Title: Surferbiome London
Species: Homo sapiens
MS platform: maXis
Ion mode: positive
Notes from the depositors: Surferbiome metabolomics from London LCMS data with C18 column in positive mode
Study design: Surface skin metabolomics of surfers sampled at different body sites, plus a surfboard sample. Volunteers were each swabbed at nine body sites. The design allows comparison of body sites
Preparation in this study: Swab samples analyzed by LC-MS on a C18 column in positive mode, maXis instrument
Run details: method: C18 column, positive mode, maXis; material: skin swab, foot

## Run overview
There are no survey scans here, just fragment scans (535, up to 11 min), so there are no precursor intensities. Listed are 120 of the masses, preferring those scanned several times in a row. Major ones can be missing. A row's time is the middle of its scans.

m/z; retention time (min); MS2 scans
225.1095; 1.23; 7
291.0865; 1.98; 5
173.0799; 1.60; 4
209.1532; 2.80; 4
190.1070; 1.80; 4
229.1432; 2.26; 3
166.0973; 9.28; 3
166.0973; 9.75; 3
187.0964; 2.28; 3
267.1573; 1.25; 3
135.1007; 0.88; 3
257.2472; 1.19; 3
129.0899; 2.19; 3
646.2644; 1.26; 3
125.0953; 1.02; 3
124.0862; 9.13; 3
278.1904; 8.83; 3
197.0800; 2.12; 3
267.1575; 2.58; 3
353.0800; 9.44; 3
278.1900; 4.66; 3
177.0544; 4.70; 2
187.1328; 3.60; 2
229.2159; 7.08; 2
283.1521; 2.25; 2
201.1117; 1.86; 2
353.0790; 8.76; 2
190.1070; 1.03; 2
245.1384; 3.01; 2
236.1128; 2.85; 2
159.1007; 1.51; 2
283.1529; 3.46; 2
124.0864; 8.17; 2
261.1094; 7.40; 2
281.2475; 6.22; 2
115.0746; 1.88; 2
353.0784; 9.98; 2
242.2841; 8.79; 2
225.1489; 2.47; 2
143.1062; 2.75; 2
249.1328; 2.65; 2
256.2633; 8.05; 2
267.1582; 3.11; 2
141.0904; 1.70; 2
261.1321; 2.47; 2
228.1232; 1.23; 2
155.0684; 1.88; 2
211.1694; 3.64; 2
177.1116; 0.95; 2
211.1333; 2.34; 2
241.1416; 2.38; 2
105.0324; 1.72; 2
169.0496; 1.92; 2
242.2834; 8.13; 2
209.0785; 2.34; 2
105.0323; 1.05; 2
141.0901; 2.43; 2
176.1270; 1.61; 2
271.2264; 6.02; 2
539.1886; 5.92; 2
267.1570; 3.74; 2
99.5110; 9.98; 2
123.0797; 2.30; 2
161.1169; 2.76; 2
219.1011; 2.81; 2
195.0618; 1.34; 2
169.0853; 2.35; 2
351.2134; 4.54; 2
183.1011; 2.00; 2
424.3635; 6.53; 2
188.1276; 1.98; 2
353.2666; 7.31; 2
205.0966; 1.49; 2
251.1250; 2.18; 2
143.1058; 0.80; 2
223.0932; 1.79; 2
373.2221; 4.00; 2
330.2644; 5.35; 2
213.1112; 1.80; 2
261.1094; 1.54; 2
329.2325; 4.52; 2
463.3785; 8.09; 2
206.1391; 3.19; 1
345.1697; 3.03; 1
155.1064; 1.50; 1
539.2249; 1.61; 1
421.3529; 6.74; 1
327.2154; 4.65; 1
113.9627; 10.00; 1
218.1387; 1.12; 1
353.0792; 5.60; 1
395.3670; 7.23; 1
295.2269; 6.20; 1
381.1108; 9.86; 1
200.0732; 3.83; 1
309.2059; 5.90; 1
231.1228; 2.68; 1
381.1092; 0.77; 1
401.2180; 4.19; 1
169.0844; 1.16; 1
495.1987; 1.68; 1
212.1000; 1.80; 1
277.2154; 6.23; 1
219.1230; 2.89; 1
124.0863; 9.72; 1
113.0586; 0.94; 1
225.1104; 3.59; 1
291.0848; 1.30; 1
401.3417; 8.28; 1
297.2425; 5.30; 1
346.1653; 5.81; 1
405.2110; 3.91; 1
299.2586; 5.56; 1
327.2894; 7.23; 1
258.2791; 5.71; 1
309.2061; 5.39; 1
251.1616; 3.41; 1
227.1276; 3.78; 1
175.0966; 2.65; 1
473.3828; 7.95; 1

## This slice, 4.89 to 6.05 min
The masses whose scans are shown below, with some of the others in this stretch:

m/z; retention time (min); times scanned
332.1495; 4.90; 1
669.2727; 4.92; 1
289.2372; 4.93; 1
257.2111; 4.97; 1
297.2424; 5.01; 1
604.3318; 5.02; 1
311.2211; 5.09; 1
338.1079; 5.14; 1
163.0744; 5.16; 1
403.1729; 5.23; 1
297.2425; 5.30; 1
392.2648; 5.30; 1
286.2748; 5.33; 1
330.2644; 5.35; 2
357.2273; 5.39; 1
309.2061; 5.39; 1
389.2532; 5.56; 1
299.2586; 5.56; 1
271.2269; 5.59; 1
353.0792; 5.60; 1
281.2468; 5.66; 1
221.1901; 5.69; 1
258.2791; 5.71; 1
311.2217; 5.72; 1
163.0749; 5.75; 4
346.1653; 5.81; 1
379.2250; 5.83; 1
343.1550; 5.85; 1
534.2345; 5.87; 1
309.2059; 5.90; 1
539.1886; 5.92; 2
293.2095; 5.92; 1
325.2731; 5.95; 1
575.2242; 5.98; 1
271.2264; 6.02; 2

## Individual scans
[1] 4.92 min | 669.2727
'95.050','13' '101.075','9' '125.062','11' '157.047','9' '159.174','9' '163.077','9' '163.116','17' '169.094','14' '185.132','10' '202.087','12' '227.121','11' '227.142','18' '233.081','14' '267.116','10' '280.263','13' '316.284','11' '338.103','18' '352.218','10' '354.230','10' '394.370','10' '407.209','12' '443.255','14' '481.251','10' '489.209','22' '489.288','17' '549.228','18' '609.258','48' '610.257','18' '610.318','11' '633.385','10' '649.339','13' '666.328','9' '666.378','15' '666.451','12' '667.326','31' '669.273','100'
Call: Precursor loses C6H12O6 to 489.209. Small ions: 159.174 C10H23O+, 95.050 C6H7O+.

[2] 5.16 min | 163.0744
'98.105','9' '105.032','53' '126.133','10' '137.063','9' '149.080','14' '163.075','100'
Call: Ion formula C10H11O2+; adduct and structure open. A better scan would help confirm this.

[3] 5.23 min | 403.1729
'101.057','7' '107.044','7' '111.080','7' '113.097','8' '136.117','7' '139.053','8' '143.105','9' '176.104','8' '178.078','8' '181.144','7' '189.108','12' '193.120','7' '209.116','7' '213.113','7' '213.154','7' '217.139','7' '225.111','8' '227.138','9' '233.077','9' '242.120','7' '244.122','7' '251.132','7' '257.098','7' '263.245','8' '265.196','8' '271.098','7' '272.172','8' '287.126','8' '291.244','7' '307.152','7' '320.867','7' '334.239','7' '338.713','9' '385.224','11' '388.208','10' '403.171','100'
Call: Best ion formula, uncertain: C20H28NaO7+. A better scan would help confirm this.

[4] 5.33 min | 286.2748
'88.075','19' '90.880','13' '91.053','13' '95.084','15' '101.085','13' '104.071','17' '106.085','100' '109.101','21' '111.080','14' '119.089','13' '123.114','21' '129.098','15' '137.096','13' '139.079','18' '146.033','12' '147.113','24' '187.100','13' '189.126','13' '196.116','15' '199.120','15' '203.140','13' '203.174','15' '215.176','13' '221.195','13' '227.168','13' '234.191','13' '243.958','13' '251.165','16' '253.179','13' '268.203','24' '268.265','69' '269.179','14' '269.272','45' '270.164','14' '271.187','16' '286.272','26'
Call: Ion formula C17H36NO2+; adduct and structure open. Much of the strong signal is not assigned to this ion.

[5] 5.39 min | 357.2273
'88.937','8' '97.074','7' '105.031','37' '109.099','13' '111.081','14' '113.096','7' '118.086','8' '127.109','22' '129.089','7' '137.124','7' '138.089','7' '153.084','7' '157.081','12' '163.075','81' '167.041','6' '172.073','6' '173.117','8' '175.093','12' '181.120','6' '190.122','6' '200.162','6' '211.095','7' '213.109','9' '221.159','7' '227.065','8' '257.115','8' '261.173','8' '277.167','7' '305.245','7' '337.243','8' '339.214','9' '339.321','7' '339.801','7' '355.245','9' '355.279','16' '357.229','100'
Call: Precursor loses H2O to 339.214. Small ions: 173.117 C9H17O3+, 118.086 C5H12NO2+, 113.096 C7H13O+.

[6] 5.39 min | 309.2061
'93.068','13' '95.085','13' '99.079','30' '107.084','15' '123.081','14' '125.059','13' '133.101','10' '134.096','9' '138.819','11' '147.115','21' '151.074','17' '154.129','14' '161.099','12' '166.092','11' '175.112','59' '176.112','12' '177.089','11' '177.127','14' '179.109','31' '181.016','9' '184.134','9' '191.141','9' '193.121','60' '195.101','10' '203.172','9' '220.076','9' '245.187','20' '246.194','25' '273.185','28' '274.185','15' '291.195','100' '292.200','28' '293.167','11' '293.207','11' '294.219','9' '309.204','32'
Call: Tentatively the lipid FA 18:4;O2 (C18H28O4, [M+H]+).
Peak formulas, by exact mass:
309.204 C18H29O4+ (precursor)
291.195 C18H27O3+ (H2O lost)
273.185 C18H25O2+ (2 H2O lost)
195.101 C11H15O3+ (C7H14O lost)
193.121 C12H17O2+ (C6H12O2 lost)
177.127 C12H17O+ (C6H12O3 lost)
177.089 C11H13O2+ (C7H16O2 lost)
175.112 C12H15O+ (C6H14O3 lost)
151.074 C9H11O2+ (C9H18O2 lost)
133.101 C10H13+ (C8H16O4 lost)
125.059 C7H9O2+ (C11H20O2 lost)
123.081 C8H11O+ (C10H18O3 lost)
107.084 C8H11+
99.079 C6H11O+
95.085 C7H11+

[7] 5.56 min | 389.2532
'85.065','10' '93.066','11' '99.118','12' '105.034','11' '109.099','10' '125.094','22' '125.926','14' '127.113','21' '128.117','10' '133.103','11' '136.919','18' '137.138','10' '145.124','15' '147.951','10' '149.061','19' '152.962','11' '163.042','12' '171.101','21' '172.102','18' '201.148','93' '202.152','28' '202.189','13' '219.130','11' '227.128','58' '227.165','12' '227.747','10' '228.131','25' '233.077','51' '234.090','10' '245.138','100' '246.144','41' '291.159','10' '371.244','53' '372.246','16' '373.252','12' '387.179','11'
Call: Best ion formula, uncertain: C20H37O7+.

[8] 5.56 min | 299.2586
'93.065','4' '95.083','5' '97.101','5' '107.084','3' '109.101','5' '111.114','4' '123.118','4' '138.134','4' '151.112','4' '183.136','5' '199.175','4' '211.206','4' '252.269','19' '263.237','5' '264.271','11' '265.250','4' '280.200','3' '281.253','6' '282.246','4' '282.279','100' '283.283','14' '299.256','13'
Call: Ion formula C18H35O3+; adduct and structure open. A better scan would help confirm this. Much of the strong signal is not assigned to this ion.

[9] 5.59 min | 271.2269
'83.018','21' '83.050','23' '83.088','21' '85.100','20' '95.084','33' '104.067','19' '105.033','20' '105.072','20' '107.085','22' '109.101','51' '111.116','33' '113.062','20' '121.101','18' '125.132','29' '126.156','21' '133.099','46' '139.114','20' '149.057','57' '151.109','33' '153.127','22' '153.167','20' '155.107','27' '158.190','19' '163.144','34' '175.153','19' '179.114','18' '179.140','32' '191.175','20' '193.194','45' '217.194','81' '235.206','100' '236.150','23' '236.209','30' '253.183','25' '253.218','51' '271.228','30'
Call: Ion formula C16H31O3+; adduct and structure open.

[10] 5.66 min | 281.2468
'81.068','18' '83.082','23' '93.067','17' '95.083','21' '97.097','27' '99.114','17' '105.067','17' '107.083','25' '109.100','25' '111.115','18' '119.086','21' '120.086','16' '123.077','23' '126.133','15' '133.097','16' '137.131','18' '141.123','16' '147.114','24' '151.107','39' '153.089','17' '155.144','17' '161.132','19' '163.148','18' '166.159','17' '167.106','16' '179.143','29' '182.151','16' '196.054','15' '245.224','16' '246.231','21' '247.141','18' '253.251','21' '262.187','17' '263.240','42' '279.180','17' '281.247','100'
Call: Best ion formula, uncertain: C18H33O2+. Much of the strong signal is not assigned to this ion.

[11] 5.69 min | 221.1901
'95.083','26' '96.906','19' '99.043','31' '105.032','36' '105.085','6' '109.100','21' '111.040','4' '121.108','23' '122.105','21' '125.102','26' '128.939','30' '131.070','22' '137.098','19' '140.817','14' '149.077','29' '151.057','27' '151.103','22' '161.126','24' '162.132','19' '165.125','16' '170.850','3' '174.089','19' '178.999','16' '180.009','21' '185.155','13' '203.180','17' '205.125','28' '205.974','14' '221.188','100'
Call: Best ion formula, uncertain: C15H25O+. Much of the strong signal is not assigned to this ion.

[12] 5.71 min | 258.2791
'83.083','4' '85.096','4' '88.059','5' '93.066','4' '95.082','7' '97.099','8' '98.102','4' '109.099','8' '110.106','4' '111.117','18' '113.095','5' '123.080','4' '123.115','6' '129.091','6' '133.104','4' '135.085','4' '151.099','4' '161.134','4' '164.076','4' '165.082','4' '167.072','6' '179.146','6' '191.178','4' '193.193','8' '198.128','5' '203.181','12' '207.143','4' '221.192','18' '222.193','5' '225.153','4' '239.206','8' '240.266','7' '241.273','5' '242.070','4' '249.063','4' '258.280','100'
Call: Best ion formula, uncertain: C16H36NO+.

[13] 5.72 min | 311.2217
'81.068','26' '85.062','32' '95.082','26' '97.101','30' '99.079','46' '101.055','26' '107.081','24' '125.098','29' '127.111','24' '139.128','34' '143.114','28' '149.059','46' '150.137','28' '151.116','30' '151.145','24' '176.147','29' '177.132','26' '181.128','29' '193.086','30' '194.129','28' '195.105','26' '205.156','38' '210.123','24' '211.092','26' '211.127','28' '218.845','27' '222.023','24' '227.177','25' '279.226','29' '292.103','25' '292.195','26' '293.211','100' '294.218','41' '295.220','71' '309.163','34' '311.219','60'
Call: Best ion formula, uncertain: C18H31O4+. Much of the strong signal is not assigned to this ion.

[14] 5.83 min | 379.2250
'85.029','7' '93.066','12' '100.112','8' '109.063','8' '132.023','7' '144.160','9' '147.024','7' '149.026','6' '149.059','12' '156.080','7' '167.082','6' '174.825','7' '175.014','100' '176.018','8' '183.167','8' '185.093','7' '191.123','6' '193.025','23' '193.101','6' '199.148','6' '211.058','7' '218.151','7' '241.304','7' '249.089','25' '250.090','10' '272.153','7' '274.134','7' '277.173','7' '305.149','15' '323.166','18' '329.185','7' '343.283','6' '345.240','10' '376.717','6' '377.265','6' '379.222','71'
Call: Small ions: 156.080 C11H10N+, 100.112 C6H14N+, 85.029 C4H5O2+.

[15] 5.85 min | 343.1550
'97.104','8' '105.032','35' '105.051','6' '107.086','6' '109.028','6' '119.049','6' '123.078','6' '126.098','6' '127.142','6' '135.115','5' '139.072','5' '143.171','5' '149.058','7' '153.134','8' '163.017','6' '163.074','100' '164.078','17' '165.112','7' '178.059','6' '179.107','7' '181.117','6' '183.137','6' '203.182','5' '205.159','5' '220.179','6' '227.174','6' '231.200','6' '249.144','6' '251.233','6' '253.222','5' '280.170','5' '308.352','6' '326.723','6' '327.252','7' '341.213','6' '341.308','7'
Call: [M+H]+ of C20H22O5; probably Di(propylene glycol) dibenzoate, CC(COCC(C)OC(=O)c1ccccc1)OC(=O)c1ccccc1 or a near isomer.
Peak formulas, by exact mass:
179.107 C11H15O2+ (C9H8O3 lost)
163.074 C10H11O2+ (C10H12O3 lost)
135.115 C10H15+
119.049 C8H7O+
109.028 C6H5O2+
107.086 C8H11+
Chance of each structure for C20H22O5 [M+H]+:
43% Di(propylene glycol) dibenzoate, CC(COCC(C)OC(=O)c1ccccc1)OC(=O)c1ccccc1
8% 2-(2-benzoyloxypropoxy)propyl benzoate, CC(COC(=O)c1ccccc1)OCC(C)OC(=O)c1ccccc1
6% 3-(3-benzoyloxypropoxy)propyl benzoate, O=C(OCCCOCCCOC(=O)c1ccccc1)c1ccccc1
43% none of these

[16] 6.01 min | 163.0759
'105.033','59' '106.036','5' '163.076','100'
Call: Best ion formula, uncertain: C10H11O2+. A better scan would help confirm this.
Peak formulas, by exact mass:
163.076 C10H11O2+ (precursor)
105.033 C7H5O+ (C3H6O lost)
Chance of each structure for C10H10O2 [M+H]+:
30% Benzoylacetone, CC(=O)CC(=O)c1ccccc1
13% Allyl benzoate, C=CCOC(=O)c1ccccc1
57% none of these

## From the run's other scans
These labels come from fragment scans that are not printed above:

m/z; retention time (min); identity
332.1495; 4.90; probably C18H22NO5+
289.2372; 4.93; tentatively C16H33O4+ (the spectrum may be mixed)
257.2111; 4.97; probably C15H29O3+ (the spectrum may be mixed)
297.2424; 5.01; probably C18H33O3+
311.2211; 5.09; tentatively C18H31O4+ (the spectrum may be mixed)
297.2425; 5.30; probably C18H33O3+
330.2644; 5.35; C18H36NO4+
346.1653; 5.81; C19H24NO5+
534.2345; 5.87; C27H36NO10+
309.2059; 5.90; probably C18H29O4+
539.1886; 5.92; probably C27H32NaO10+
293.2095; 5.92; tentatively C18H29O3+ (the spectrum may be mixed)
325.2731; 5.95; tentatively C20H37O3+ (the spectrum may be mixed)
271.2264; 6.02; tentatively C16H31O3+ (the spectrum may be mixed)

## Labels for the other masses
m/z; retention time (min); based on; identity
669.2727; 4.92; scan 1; not assigned
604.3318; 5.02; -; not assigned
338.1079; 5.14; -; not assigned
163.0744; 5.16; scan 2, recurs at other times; probably C10H11O2+ (perhaps background, or a peak's tail)
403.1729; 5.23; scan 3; tentatively C20H28NaO7+
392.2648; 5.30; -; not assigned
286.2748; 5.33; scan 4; probably C17H36NO2+ (the spectrum may be mixed)
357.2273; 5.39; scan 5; not assigned
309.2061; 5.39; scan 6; tentatively FA 18:4;O2, C18H28O4 [M+H]+
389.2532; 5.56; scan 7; tentatively C20H37O7+
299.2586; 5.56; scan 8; probably C18H35O3+ (the spectrum may be mixed)
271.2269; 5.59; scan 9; probably C16H31O3+
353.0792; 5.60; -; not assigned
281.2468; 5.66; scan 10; tentatively C18H33O2+ (the spectrum may be mixed)
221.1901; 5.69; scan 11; tentatively C15H25O+ (the spectrum may be mixed)
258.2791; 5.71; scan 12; tentatively C16H36NO+
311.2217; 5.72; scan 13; tentatively C18H31O4+ (the spectrum may be mixed)
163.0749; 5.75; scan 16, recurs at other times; tentatively C10H11O2+ (perhaps background, or a peak's tail)
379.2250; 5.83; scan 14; not assigned
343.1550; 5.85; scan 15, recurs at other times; likely Di(propylene glycol) dibenzoate or an isomer, C20H22O5 [M+H]+, usually a lab contaminant (perhaps background, or a peak's tail)
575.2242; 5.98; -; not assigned